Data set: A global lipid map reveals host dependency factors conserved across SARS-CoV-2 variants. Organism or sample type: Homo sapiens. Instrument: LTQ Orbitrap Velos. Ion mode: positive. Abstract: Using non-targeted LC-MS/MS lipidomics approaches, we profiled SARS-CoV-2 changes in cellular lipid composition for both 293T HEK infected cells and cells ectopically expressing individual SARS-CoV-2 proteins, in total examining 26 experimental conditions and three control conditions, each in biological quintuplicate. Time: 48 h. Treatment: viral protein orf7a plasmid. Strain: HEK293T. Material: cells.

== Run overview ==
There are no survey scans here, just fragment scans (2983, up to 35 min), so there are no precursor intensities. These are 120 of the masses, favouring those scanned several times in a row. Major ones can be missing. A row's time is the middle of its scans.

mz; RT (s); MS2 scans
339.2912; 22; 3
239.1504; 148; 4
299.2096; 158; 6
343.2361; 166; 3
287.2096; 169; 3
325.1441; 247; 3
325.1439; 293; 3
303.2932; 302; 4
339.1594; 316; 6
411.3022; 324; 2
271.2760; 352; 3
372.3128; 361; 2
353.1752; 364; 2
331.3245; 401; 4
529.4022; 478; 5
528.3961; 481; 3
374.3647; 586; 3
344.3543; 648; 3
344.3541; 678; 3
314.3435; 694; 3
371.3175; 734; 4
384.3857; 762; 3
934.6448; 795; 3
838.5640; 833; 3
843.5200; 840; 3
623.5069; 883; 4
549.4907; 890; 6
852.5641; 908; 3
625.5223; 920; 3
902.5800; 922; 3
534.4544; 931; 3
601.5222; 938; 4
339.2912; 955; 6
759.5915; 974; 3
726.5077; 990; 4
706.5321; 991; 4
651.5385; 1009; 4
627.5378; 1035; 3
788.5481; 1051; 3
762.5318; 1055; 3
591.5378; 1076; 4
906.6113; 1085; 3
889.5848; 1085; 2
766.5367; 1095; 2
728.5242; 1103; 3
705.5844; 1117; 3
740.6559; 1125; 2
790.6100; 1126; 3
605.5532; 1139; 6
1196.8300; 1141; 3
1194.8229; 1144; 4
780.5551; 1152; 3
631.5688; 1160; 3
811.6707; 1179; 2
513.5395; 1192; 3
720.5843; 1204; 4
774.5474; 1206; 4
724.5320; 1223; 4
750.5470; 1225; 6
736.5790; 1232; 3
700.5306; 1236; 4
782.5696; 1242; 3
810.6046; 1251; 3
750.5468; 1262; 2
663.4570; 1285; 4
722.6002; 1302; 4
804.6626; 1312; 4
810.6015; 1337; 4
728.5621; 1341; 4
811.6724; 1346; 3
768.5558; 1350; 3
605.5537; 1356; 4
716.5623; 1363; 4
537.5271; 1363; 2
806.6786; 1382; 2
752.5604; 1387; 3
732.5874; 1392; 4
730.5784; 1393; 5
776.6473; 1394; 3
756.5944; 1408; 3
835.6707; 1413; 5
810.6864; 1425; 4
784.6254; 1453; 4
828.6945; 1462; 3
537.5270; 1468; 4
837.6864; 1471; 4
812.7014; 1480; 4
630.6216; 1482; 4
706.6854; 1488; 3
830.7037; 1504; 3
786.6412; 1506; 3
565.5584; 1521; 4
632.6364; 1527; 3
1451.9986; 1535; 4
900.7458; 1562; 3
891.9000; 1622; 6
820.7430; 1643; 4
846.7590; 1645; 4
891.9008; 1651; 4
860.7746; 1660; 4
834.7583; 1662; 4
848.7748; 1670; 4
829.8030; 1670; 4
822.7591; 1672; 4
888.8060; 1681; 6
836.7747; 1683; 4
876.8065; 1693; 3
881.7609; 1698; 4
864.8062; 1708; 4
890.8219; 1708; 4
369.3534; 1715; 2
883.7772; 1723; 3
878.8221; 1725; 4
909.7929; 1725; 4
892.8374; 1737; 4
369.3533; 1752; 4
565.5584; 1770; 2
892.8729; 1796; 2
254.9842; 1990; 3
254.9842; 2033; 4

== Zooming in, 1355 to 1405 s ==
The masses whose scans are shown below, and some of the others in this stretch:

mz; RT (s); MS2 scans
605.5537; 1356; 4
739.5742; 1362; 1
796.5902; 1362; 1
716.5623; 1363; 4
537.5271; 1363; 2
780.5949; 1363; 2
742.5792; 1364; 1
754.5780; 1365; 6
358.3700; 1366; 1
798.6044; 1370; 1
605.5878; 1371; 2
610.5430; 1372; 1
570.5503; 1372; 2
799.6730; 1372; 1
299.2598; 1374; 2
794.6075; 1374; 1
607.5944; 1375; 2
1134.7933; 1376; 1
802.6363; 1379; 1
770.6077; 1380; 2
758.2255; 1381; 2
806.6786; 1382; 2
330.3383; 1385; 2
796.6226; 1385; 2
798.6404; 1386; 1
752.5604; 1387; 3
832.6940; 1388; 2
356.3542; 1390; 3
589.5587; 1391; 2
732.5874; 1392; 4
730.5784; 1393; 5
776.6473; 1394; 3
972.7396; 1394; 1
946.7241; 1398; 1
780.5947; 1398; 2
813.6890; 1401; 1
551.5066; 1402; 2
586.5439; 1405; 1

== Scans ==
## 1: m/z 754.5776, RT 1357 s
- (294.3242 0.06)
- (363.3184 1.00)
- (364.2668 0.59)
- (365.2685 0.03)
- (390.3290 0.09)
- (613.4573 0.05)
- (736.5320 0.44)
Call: Ion formula probably C43H81NO7P+. This scan alone may not settle the call. Confidence 0.88.
Annotated peaks:
364.2668 C25H34NO+

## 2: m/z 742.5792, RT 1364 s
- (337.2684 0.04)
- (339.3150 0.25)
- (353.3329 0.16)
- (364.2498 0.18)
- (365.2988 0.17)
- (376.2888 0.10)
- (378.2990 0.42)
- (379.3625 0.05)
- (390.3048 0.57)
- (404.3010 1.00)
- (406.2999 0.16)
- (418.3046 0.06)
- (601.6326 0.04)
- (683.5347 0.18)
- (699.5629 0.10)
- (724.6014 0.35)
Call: Ion formula probably C42H81NO7P+. This scan alone may not settle the call.

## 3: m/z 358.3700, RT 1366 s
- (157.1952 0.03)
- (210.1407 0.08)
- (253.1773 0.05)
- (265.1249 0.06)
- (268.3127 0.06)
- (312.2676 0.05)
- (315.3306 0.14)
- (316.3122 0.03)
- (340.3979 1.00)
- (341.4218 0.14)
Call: Ion formula probably C22H48NO2+. Some main peaks are unassigned, so the spectrum may be mixed.

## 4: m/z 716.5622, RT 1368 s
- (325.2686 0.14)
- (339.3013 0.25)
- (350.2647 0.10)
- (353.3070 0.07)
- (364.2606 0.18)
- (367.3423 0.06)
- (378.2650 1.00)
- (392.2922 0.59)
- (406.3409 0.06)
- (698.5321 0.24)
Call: Ion formula probably C40H79NO7P+. This scan alone may not settle the call.

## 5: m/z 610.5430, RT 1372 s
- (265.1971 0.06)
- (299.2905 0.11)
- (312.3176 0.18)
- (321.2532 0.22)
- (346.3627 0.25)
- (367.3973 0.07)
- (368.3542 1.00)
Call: Ion formula probably C37H72NO5+. This scan alone may not settle the call. Confidence 0.69.
Annotated peaks:
265.1971 C20H25+
368.3542 C23H46NO2+

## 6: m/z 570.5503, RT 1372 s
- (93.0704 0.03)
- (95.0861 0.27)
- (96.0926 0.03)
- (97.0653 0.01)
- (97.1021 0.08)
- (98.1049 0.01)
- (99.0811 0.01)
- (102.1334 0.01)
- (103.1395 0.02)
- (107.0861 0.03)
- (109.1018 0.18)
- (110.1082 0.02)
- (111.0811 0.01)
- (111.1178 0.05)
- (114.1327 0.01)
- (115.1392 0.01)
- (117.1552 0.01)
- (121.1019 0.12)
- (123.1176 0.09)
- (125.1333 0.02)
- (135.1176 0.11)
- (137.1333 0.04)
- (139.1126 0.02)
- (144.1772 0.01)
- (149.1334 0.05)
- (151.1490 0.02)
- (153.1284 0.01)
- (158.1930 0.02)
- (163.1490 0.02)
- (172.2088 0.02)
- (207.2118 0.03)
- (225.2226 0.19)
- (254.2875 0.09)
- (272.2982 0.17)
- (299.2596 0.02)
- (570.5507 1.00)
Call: Ion formula probably C35H72NO4+. This scan alone may not settle the call. Confidence 0.70.
Annotated peaks:
93.0704 C7H9+
95.0861 C7H11+
97.1021 C7H13+
99.0811 C6H11O+
107.0861 C8H11+
109.1018 C8H13+
111.0811 C7H11O+
111.1178 C8H15+
121.1019 C9H13+
123.1176 C9H15+
125.1333 C9H17+
135.1176 C10H15+
137.1333 C10H17+
139.1126 C9H15O+
149.1334 C11H17+
151.1490 C11H19+
153.1284 C10H17O+
163.1490 C12H19+
207.2118 C15H27+
225.2226 C15H29O+
299.2596 C18H35O3+
570.5507 C35H72NO4+ precursor

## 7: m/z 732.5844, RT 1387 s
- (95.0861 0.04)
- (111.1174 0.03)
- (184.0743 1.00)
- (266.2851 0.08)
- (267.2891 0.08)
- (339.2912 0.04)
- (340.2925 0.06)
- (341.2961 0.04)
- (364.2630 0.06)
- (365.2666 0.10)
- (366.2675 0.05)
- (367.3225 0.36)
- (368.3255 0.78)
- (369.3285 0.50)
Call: Ion formula probably C41H81NO7P+. What was isolated is the M+2 isotope of that ion.

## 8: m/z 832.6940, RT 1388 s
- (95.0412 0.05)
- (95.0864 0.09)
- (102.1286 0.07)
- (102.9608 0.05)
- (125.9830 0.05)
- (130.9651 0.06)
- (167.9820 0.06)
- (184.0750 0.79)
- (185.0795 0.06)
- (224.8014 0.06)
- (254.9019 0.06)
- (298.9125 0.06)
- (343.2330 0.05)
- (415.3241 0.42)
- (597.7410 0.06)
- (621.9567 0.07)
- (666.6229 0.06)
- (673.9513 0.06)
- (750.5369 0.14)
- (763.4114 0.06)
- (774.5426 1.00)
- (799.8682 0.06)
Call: By mass alone: 102.1286 C6H16N+, 95.0864 C7H11+. Formula: undetermined. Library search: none.

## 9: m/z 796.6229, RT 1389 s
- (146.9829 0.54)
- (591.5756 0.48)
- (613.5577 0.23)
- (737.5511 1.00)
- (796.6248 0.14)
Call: Ion formula probably C44H88NNaO7P+. Confidence 0.80.
Annotated peaks:
146.9829 C2H5NaO4P+
591.5756 C39H75O3+
737.5511 C41H79NaO7P+ (loss of C3H9N)
796.6248 C44H88NNaO7P+ precursor

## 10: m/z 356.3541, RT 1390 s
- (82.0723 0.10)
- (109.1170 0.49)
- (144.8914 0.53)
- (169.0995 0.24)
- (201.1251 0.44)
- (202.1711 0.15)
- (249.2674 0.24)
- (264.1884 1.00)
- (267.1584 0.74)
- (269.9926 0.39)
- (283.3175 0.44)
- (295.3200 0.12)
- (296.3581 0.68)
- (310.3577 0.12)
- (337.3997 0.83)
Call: The ion is C22H46NO2+.

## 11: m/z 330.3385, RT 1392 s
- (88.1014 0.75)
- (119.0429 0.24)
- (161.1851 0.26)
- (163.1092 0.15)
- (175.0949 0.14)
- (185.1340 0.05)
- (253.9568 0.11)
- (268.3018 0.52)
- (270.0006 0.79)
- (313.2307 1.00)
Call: Ion formula probably C20H44NO2+. Some main peaks are unassigned, so the spectrum may be mixed.

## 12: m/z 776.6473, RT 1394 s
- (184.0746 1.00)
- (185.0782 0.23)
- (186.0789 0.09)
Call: Likely the lipid PC O-36:1 (C44H88NO7P, [M+H]+). What was isolated is the M+2 isotope of that ion. Confidence 0.82.

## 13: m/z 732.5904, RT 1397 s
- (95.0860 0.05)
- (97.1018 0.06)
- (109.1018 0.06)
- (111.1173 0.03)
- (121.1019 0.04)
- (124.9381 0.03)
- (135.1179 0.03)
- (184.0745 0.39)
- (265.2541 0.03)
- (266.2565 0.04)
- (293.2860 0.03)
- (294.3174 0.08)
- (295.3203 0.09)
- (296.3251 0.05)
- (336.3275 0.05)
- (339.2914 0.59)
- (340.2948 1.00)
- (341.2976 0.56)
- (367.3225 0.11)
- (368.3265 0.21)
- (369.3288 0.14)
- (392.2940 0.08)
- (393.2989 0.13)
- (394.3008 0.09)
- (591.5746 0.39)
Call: Ion formula probably C41H83NO7P+. Confidence 0.81.
Annotated peaks:
95.0860 C7H11+
97.1018 C7H13+
109.1018 C8H13+
184.0745 C5H15NO4P+
294.3174 C20H40N+
336.3275 C22H42NO+
339.2914 C21H39O3+
367.3225 C23H43O3+
392.2940 C20H43NO4P+
591.5746 C39H75O3+ (loss of C2H8NO4P)

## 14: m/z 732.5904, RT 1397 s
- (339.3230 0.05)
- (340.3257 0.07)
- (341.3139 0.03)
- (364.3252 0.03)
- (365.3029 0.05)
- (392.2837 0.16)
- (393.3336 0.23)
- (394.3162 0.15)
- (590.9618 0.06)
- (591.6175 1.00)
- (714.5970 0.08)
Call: Ion formula probably C41H83NO7P+. This scan alone may not settle the call.

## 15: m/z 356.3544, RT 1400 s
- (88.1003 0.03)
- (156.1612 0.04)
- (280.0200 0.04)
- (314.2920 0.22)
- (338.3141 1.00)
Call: Ion formula probably C22H46NO2+. Some main peaks are unassigned, so the spectrum may be mixed.

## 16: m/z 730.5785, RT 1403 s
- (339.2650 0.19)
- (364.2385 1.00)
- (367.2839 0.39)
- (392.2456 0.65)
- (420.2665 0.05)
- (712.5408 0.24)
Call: Ion formula probably C41H81NO7P+. This scan alone may not settle the call.

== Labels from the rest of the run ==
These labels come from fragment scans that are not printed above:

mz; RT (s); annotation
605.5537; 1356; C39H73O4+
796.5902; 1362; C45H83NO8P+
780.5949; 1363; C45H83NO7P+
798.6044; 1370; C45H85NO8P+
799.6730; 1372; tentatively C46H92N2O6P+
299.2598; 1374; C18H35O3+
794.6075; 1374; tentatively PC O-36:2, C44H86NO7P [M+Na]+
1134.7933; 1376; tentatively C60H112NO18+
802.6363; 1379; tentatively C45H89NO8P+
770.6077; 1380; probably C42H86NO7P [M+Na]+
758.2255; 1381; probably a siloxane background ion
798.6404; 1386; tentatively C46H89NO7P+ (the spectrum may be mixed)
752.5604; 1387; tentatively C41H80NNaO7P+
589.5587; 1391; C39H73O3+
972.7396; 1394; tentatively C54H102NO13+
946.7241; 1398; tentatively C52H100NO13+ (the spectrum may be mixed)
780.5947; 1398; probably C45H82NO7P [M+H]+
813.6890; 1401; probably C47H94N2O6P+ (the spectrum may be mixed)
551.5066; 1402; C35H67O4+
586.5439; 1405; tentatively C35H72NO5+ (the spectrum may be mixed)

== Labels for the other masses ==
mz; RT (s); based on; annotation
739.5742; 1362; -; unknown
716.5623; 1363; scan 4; tentatively C40H79NO7P+
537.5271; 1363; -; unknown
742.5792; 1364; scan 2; tentatively C42H81NO7P+
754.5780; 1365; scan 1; tentatively C43H81NO7P+
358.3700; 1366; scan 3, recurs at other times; tentatively C22H48NO2+ (the spectrum may be mixed) (perhaps background, or a peak's tail)
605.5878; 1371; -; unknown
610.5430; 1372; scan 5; tentatively C37H72NO5+
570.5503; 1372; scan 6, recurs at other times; tentatively C35H72NO4+ (perhaps background, or a peak's tail)
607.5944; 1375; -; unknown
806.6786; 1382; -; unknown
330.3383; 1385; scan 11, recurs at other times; tentatively C20H44NO2+ (the spectrum may be mixed) (perhaps background, or a peak's tail)
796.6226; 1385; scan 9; tentatively C44H88NNaO7P+
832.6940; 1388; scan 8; unknown
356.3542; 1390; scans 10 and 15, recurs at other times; probably C22H46NO2+ (perhaps background, or a peak's tail)
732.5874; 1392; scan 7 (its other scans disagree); perhaps an isotope peak of C41H81NO7P+
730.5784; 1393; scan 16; tentatively C41H81NO7P+
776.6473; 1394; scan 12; perhaps an isotope peak of C44H89NO7P+